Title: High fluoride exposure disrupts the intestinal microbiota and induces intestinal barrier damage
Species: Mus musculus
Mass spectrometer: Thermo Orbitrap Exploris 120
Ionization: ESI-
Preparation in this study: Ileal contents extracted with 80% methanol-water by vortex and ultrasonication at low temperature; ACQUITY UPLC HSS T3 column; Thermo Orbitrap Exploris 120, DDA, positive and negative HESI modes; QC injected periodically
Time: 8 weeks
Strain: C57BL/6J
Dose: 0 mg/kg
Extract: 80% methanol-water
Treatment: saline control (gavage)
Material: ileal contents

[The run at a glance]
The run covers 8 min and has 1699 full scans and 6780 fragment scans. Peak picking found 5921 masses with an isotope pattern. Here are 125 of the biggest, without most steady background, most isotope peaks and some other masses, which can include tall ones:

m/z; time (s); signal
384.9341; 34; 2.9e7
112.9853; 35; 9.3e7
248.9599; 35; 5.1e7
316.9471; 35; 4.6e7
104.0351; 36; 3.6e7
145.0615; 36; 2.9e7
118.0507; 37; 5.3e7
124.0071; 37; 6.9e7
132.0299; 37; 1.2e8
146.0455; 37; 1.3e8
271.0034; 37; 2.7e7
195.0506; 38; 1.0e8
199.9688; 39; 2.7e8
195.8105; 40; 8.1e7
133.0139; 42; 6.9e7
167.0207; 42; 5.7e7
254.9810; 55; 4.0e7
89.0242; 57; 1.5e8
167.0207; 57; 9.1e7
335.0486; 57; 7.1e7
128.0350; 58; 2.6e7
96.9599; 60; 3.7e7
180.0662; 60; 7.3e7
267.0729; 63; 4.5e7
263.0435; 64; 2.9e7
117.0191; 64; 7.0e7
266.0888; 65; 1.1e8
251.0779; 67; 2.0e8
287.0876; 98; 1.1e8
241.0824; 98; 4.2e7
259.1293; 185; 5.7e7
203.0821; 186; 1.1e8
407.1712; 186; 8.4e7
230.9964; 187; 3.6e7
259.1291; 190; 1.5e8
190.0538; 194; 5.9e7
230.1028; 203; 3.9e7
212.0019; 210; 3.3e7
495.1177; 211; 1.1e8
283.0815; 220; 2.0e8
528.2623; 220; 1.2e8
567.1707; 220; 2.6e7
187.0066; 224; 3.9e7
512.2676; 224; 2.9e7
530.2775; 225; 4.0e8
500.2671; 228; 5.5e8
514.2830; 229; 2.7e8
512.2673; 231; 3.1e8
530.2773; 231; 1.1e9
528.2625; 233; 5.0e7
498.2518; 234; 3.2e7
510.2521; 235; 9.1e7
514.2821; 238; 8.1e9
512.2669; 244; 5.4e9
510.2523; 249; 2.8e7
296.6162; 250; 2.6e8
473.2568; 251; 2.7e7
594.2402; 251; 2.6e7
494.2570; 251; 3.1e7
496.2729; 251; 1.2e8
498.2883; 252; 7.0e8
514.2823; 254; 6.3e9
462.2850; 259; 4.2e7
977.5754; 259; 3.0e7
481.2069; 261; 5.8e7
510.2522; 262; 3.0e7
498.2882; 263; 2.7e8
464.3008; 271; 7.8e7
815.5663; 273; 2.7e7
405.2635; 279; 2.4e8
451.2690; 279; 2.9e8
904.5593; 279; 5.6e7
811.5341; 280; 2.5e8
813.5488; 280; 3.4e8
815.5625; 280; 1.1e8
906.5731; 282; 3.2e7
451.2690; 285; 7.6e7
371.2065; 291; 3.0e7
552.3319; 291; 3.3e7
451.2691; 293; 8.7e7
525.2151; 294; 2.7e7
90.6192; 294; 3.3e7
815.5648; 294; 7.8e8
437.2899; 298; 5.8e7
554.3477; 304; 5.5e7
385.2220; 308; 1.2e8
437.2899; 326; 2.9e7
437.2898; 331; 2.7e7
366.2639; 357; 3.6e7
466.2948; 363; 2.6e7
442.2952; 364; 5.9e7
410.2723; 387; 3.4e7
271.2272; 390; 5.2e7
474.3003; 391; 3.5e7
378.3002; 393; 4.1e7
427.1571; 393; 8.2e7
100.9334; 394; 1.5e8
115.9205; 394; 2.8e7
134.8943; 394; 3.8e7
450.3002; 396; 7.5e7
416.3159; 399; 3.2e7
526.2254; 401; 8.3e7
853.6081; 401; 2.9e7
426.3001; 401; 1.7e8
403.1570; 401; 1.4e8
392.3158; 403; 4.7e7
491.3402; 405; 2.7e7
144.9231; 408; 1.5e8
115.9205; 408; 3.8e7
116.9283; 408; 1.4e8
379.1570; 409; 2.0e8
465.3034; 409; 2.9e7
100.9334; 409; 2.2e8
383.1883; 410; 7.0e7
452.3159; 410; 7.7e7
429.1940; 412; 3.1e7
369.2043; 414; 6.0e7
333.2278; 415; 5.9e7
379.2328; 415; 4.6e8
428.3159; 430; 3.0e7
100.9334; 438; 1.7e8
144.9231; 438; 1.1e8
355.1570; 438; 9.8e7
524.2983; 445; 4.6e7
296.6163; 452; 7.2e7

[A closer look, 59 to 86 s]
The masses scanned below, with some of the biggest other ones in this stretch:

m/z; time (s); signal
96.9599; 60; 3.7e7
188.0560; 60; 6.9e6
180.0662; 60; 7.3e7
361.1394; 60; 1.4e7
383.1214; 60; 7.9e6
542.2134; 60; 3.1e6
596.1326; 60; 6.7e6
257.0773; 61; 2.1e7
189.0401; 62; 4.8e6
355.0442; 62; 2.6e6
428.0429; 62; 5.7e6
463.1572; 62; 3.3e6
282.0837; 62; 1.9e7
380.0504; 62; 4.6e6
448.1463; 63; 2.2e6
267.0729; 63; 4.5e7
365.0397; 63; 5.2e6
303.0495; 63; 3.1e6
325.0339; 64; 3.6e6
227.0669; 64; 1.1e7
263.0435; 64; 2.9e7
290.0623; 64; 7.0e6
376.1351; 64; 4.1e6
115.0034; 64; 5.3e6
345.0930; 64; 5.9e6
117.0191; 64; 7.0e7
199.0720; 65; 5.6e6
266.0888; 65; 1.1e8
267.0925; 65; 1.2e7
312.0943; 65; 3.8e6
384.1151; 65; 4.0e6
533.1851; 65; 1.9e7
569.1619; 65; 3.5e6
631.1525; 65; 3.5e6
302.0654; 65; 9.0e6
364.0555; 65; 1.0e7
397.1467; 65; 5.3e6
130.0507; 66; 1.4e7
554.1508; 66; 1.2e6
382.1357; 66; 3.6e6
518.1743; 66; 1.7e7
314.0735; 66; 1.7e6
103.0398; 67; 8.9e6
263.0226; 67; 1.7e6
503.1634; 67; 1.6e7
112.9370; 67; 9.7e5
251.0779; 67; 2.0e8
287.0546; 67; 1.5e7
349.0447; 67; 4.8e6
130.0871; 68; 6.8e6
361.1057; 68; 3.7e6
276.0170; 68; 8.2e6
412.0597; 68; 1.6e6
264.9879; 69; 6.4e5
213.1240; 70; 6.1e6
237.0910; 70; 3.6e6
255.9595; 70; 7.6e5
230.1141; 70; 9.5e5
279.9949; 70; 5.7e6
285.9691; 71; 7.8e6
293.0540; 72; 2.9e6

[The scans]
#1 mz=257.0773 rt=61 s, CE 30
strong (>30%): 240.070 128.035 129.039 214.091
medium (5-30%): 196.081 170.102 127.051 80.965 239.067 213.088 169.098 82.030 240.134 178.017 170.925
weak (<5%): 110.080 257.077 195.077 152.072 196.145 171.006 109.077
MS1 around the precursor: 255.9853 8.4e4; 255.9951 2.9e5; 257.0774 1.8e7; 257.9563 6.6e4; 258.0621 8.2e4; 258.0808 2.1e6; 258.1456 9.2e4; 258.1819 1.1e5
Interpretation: Composition C10H13N2O6-; not identified further. Some main peaks are unassigned, so the spectrum may be mixed.

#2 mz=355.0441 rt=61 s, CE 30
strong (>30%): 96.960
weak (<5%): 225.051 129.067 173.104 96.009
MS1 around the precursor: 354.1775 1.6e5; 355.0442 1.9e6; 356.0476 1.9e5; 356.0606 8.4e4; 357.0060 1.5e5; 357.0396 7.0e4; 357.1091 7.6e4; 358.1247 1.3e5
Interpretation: Ion C10H15N2O10S-, likely [M+HCOO]- of C9H14N2O8S; structure open. Another ion of the same compound would help confirm this. (p = 0.78).
Peak assignments:
  96.960 = HO4S-

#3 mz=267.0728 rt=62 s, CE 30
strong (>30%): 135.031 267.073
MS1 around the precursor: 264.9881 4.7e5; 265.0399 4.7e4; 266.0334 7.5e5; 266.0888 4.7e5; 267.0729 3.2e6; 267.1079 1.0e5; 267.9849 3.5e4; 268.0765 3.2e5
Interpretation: Ion formula probably C10H11N4O5-. (p = 0.73).
Peak assignments:
  135.031 = C5H3N4O- (loss of C5H8O4)
  267.073 = C10H11N4O5- precursor

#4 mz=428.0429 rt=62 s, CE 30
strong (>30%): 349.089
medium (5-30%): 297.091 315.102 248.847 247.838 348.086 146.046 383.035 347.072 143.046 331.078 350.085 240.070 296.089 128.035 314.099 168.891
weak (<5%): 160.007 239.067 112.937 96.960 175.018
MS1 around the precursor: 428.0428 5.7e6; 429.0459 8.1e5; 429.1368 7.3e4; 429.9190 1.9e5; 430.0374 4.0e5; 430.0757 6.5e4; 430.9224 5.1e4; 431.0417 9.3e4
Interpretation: Ion C12H18N3O10S2-, likely [M-H]- of C12H19N3O10S2; structure open. This scan alone may not settle the call. (p = 0.92).
Structure candidates for C12H19N3O10S2 [M-H]-, most likely first:
  0.20 CC(=O)NC(CCC(=O)NC(CSS(=O)(=O)O)C(=O)NCC(=O)O)C(=O)O (in silico)
  0.80 not listed
Peak assignments:
  128.035 = C5H6NO3-
  143.046 = C5H7N2O3-
  146.046 = C5H8NO4-
  160.007 = C5H6NO3S-
  240.070 = C11H14NO3S- (loss of CH4N2O7S)
  314.099 = C12H16N3O7- (loss of H2O3S2)
  331.078 = C12H15N2O9- (loss of H3NOS2)
  347.072 = C12H15N2O10- (loss of H3NS2)
  348.086 = C12H18N3O7S- (loss of SO3)
  349.089 = C12H17N2O10- (loss of HNS2)

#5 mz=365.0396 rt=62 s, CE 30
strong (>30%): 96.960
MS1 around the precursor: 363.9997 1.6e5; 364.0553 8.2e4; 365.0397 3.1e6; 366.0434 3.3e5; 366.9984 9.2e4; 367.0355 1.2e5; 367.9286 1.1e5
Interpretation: Likely inorganic or metal-containing ion. This scan alone may not settle the call. (p = 0.78)

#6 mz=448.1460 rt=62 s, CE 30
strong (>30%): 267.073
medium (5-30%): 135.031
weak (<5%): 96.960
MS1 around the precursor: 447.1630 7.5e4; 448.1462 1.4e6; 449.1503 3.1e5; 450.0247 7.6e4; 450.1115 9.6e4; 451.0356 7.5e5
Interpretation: No confident match or formula.

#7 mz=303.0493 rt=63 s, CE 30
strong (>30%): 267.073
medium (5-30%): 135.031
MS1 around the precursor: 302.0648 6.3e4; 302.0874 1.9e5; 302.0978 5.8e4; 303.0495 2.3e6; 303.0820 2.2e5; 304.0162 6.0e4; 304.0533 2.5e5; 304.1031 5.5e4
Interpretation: Likely Inosine, O=c1nc[nH]c2c1ncn2C1OC(CO)C(O)C1O (C10H12N4O5, [M+Cl]-). (p = 0.76).
Structure candidates for C10H12N4O5 [M+Cl]-, most likely first:
  0.76 Inosine, O=c1nc[nH]c2c1ncn2C1OC(CO)C(O)C1O
  0.24 not listed
Peak assignments:
  135.031 = C5H3N4O- (loss of C5H9ClO4)
  267.073 = C10H11N4O5- (loss of HCl)

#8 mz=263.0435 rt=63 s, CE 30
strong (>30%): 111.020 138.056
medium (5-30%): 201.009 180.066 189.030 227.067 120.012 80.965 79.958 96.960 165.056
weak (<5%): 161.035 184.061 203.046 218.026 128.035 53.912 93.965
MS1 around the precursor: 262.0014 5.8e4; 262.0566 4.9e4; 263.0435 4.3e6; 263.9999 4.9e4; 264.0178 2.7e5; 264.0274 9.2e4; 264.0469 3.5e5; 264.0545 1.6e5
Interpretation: Tentatively deoxyuridine, O=c1ccn(C2CC(O)C(CO)O2)c(=O)[nH]1 (C9H12N2O5, [M+Cl]-). (p = 0.63).
Structure candidates for C9H12N2O5 [M+Cl]-, most likely first:
  0.63 deoxyuridine, O=c1ccn(C2CC(O)C(CO)O2)c(=O)[nH]1
  0.15 CC1OC(n2ccc(=O)[nH]c2=O)C(O)C1O
  0.03 O=c1ccn(C2COC(CO)C2O)c(=O)[nH]1
  0.03 O=c1ccn(C2OC(CO)C2CO)c(=O)[nH]1
  0.16 not listed
Peak assignments:
  111.020 = C4H3N2O2- (loss of C5H9ClO3)
  138.056 = C7H8NO2- (loss of C2H4ClNO3)
  161.035 = C8H5N2O2-
  165.056 = C9H9O3- (loss of H3ClN2O2)
  180.066 = C9H10NO3- (loss of H2ClNO2)
  184.061 = C8H10NO4- (loss of CH2ClNO)
  227.067 = C9H11N2O5- (loss of HCl)

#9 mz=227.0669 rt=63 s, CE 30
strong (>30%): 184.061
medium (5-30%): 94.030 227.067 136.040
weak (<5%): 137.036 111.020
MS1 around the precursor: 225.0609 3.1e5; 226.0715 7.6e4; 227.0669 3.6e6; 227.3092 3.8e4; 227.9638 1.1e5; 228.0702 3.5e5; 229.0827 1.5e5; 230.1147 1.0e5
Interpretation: Comes out with scan 8, and the two masses fit one molecule, C9H12N2O5, as [M+Cl]- there and [M-H]- here. Level 2: deoxyuridine | C9H12N2O5 | [M-H]- | Oc1ccn(C2CC(O)C(CO)O2)c(=O)n1.
Peak assignments:
  94.030 = C5H4NO- (loss of C4H7NO4)
  111.020 = C4H3N2O2- (loss of C5H8O3)
  136.040 = C7H6NO2- (loss of C2H5NO3)
  137.036 = C6H5N2O2- (loss of C3H6O3)
  184.061 = C8H10NO4- (loss of HNCO)
  227.067 = C9H11N2O5- precursor

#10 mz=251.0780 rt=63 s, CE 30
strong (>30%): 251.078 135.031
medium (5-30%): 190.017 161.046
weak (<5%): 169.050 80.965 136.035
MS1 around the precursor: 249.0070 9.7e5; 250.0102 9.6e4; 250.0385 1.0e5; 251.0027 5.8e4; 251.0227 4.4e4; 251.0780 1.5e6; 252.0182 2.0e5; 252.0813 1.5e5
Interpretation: Tentatively Deoxyinosine, O=c1[nH]cnc2c1ncn2C1CC(O)C(CO)O1 (C10H12N4O4, [M-H]-). (p = 0.60). Class: Purine nucleosides.
Structure candidates for C10H12N4O4 [M-H]-, most likely first:
  0.60 Deoxyinosine, O=c1[nH]cnc2c1ncn2C1CC(O)C(CO)O1
  0.03 1-[4-hydroxy-5-(hydroxymethyl)oxolan-2-yl]-7H-purin-6-one, O=c1c2[nH]cnc2ncn1C1CC(O)C(CO)O1
  0.37 not listed
Peak assignments:
  135.031 = C5H3N4O- (loss of C5H8O3)
  161.046 = C7H5N4O- (loss of C3H6O3)
  251.078 = C10H11N4O4- precursor

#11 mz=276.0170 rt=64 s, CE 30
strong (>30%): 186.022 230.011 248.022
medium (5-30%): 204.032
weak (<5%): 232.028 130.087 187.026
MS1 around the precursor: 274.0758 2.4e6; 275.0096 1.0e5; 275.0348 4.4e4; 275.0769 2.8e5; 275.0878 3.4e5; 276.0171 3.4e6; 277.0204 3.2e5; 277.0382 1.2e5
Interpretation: Ion formula probably C9H10NO7S-. (p = 0.67).
Peak assignments:
  186.022 = C7H8NO3S- (loss of C2H2O4)
  204.032 = C7H10NO4S- (loss of C2O3)
  230.011 = C8H8NO5S- (loss of CH2O2)
  248.022 = C8H10NO6S- (loss of CO)

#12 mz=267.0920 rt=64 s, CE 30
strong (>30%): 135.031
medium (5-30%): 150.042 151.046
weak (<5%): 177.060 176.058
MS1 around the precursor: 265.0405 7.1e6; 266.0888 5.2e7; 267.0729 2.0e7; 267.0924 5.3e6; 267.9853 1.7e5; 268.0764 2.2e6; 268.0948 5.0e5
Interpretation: [M-H]- of C10H13N5O4; a weak lead is 2'-Deoxyguanosine, N=c1nc(O)c2ncn(C3CC(O)C(CO)O3)c2[nH]1 or something close to it. The selected precursor is its M+1 isotope peak. (p = 0.55) The spectrum may be mixed.

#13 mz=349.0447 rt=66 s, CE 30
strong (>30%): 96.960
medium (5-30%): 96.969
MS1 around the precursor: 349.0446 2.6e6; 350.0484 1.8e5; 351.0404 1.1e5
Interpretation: Likely inorganic or metal-containing ion. (p = 0.80)

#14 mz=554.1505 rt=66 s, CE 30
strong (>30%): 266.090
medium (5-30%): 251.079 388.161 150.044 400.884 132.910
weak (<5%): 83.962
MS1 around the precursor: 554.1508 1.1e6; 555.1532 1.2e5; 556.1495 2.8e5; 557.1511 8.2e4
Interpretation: Not annotated.

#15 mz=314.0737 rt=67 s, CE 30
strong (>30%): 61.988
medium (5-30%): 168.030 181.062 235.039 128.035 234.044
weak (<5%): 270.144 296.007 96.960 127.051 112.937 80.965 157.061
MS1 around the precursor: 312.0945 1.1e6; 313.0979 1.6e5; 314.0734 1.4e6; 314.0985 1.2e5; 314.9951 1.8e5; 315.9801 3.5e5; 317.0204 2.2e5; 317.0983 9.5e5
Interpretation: Appears at about the same time as scan 10, and the two masses fit one molecule, C10H12N4O4, as [M-H]- there and [M+NO3]- here. Going by this scan only: Unknown.

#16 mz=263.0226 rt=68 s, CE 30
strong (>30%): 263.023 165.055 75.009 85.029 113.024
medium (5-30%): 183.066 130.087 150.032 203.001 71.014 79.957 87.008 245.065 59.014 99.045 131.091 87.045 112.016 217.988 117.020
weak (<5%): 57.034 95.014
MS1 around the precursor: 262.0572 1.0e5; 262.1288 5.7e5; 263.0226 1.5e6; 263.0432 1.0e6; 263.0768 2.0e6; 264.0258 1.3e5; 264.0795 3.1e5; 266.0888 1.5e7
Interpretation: Ion formula probably C9H11O7S-. (p = 0.61) The spectrum may be mixed.
Peak assignments:
  57.034 = C3H5O-
  59.014 = C2H3O2-
  71.014 = C3H3O2- (loss of C6H8O5S)
  75.009 = C2H3O3- (loss of C7H8O4S)
  85.029 = C4H5O2- (loss of C5H6O5S)
  87.008 = C3H3O3- (loss of C6H8O4S)
  87.045 = C4H7O2- (loss of C5H4O5S)
  95.014 = C5H3O2- (loss of C4H8O5S)
  99.045 = C5H7O2- (loss of C4H4O5S)
  113.024 = C5H5O3- (loss of C4H6O4S)
  117.020 = C4H5O4- (loss of C5H6O3S)
  150.032 = C8H6O3-•
  165.055 = C9H9O3- (loss of H2O4S)
  183.066 = C9H11O4- (loss of SO3)
  203.001 = C7H7O5S- (loss of C2H4O2)
  263.023 = C9H11O7S- precursor

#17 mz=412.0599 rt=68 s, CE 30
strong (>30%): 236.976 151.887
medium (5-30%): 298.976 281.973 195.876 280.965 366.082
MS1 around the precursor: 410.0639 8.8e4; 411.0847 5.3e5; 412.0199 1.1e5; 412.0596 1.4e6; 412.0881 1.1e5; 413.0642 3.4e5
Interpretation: Likely inorganic or metal-containing ion. (p = 0.80)

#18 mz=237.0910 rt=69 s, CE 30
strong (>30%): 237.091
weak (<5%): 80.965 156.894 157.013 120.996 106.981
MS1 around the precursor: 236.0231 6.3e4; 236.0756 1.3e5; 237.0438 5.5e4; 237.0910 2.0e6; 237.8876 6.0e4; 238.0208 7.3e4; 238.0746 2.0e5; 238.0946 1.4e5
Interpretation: Ion C8H17N2O4S-, likely [M-H]- of C8H18N2O4S; structure open. (p = 0.81).
Structure candidates for C8H18N2O4S [M-H]-, most likely first:
  0.06 4-(2-Hydroxyethyl)-1-piperazineethanesulfonic acid, O=S(=O)(O)CCN1CCN(CCO)CC1
  0.05 Valiltramiprosate, CC(C)C(N)C(=O)NCCCS(=O)(=O)O
  0.89 not listed
Peak assignments:
  80.965 = HO3S- (loss of C8H16N2O)
  106.981 = C2H3O3S- (loss of C6H14N2O)
  120.996 = C3H5O3S- (loss of C5H12N2O)
  237.091 = C8H17N2O4S- precursor

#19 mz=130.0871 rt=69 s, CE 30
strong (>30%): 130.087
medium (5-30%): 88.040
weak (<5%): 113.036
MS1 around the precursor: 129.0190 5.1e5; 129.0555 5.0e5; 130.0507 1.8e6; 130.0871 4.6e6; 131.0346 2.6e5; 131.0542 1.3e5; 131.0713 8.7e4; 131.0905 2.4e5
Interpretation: Ion C6H12NO2-, likely [M-H]- of C6H13NO2; structure open. (p = 0.89).
Peak assignments:
  88.040 = C3H6NO2- (loss of C3H6)
  130.087 = C6H12NO2- precursor

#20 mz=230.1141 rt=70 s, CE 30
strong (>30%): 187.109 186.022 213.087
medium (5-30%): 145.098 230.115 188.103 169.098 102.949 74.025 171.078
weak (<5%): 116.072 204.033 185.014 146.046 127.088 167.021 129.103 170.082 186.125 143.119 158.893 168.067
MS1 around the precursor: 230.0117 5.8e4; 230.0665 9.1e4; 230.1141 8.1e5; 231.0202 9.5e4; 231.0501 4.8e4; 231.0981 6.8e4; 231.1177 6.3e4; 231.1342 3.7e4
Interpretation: Likely N-acetylhomocitrulline, CC(=O)NC(CCCCNC(N)=O)C(=O)O (C9H17N3O4, [M-H]-). (p = 0.71). Class: Carboxylic acids and derivatives.
Structure candidates for C9H17N3O4 [M-H]-, most likely first:
  0.71 N-acetylhomocitrulline, CC(=O)NC(CCCCNC(N)=O)C(=O)O
  0.29 not listed
Peak assignments:
  74.025 = C2H4NO2- glycinate
  116.072 = C5H10NO2- (loss of C4H6N2O2)
  145.098 = C6H13N2O2- (loss of C3H3NO2)
  146.046 = C5H8NO4- (loss of C4H8N2)
  169.098 = C8H13N2O2- (loss of CH3NO2)
  171.078 = C7H11N2O3- (loss of C2H5NO)
  187.109 = C8H15N2O3- (loss of HNCO)
  188.103 = C7H14N3O3- (loss of C2H2O)
  213.087 = C9H13N2O4- (loss of NH3)
  230.115 = C9H16N3O4- precursor

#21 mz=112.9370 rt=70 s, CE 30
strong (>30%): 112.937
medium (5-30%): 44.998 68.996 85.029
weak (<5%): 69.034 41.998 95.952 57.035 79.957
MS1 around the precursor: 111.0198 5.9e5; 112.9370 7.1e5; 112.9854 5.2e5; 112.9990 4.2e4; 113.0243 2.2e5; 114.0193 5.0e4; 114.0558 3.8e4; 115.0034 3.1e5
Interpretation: Unassigned. The spectrum may be mixed.

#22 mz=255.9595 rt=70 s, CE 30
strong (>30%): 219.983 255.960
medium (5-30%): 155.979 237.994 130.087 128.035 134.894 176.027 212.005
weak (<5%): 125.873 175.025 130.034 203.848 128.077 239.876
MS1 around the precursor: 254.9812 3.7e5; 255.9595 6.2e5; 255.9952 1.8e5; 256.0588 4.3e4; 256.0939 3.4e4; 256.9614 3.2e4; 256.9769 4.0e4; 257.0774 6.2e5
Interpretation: Neutral losses: HCl to 219.983.

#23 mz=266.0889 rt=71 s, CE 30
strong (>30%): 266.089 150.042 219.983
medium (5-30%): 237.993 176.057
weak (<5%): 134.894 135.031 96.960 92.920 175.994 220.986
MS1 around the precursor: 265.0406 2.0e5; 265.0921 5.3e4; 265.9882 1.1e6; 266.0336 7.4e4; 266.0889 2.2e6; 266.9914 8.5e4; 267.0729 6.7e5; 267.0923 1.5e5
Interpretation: Tentatively 2'-Deoxyguanosine, N=c1nc(O)c2ncn(C3CC(O)C(CO)O3)c2[nH]1 (C10H13N5O4, [M-H]-). (p = 0.65). Class: Purine nucleosides.
Structure candidates for C10H13N5O4 [M-H]-, most likely first:
  0.65 2'-Deoxyguanosine, N=c1nc(O)c2ncn(C3CC(O)C(CO)O3)c2[nH]1
  0.06 O=c1[nH]c(NC2CC(O)C(CO)O2)nc2nc[nH]c12
  0.29 not listed
Peak assignments:
  150.042 = C5H4N5O- (loss of C5H8O3)
  176.057 = C7H6N5O- (loss of C3H6O3)
  266.089 = C10H12N5O4- precursor

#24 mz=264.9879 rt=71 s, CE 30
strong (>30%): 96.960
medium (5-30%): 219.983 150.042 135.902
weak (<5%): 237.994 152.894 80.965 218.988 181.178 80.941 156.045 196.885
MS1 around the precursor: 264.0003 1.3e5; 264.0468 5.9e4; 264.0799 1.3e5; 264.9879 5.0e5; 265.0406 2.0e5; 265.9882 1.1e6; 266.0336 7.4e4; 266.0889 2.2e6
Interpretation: Likely inorganic or metal-containing ion. (p = 0.80)

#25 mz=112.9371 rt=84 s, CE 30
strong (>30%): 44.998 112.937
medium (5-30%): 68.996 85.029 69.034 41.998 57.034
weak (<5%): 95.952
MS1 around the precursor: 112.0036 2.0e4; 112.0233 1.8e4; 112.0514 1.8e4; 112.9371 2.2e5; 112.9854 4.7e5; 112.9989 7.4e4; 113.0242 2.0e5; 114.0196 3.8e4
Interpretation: No confident match or formula. The spectrum may be mixed.

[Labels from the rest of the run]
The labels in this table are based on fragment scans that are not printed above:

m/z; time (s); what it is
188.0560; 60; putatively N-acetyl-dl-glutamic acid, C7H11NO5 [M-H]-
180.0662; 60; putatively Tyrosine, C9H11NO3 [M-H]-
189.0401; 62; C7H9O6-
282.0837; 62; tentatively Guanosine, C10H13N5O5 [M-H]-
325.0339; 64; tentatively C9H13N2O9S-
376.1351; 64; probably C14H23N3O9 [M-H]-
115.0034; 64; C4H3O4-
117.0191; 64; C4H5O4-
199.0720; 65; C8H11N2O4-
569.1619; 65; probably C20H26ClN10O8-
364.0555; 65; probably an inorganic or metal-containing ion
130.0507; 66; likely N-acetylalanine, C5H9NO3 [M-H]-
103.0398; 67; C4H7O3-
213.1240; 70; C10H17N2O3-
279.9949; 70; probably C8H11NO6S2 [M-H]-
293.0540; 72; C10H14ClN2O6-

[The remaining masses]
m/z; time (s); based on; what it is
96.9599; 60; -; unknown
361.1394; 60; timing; probably [2M-H]- of the molecule that gives 180.0662 (putatively Tyrosine)
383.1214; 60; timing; probably [2M+Na-2H]- of the molecule that gives 180.0662 (putatively Tyrosine)
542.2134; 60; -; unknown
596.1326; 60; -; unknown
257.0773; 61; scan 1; probably C10H13N2O6- (the spectrum may be mixed)
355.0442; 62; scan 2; probably C9H14N2O8S [M+HCOO]-
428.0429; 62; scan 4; probably C12H19N3O10S2 [M-H]-
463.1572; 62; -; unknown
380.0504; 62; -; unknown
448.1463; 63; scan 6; unknown
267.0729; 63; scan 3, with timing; probably [M-H]- of the molecule that gives 303.0495 (likely Inosine)
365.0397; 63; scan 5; probably an inorganic or metal-containing ion
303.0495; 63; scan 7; likely Inosine, C10H12N4O5 [M+Cl]-
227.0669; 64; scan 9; putatively deoxyuridine, C9H12N2O5 [M-H]-
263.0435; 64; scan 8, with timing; probably [M+Cl]- of the molecule that gives 227.0669 (putatively deoxyuridine)
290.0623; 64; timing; probably [M+NO3]- of the molecule that gives 227.0669 (putatively deoxyuridine)
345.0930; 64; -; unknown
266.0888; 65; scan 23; tentatively 2'-Deoxyguanosine, C10H13N5O4 [M-H]-
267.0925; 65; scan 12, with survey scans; probably an isotope peak of 266.0888
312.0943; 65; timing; probably [M+HCOO]- of the molecule that gives 266.0888 (tentatively 2'-Deoxyguanosine)
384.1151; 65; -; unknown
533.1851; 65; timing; probably [2M-H]- of the molecule that gives 266.0888 (tentatively 2'-Deoxyguanosine)
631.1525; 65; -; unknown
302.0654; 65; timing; probably [M+Cl]- of the molecule that gives 266.0888 (tentatively 2'-Deoxyguanosine)
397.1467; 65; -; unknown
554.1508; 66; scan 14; unknown
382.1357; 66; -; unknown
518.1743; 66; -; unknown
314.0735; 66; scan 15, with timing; probably [M+NO3]- of the molecule that gives 251.0779 (tentatively Deoxyinosine)
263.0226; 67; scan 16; tentatively C9H11O7S- (the spectrum may be mixed)
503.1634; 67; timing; probably [2M-H]- of the molecule that gives 251.0779 (tentatively Deoxyinosine)
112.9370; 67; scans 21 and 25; unknown
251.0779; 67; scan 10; tentatively Deoxyinosine, C10H12N4O4 [M-H]-
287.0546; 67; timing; probably [M+Cl]- of the molecule that gives 251.0779 (tentatively Deoxyinosine)
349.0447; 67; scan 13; probably an inorganic or metal-containing ion
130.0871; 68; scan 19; probably C6H13NO2 [M-H]-
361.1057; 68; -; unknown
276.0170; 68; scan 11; tentatively C9H10NO7S-
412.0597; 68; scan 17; probably an inorganic or metal-containing ion
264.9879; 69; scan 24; probably an inorganic or metal-containing ion
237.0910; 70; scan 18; probably C8H18N2O4S [M-H]-
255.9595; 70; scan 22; unknown
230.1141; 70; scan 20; likely N-acetylhomocitrulline, C9H17N3O4 [M-H]-
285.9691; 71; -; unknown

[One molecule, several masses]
- At 60 s, 3 masses probably come from one molecule, putatively Tyrosine (C9H11NO3): 180.0662 [M-H]-, 361.1394 [2M-H]- and 383.1214 [2M+Na-2H]-.
- At 63 s, 2 masses probably come from one molecule, likely Inosine (C10H12N4O5): 303.0495 [M+Cl]- and 267.0729 [M-H]-.
- At 64 s, 3 masses probably come from one molecule, putatively deoxyuridine (C9H12N2O5): 227.0669 [M-H]-, 263.0435 [M+Cl]- and 290.0623 [M+NO3]-.
- At 65 s, 4 masses probably come from one molecule, tentatively 2'-Deoxyguanosine (C10H13N5O4): 266.0888 [M-H]-, 312.0943 [M+HCOO]-, 302.0654 [M+Cl]- and 533.1851 [2M-H]-.
- At 67 s, 4 masses probably come from one molecule, tentatively Deoxyinosine (C10H12N4O4): 251.0779 [M-H]-, 287.0546 [M+Cl]-, 314.0735 [M+NO3]- and 503.1634 [2M-H]-.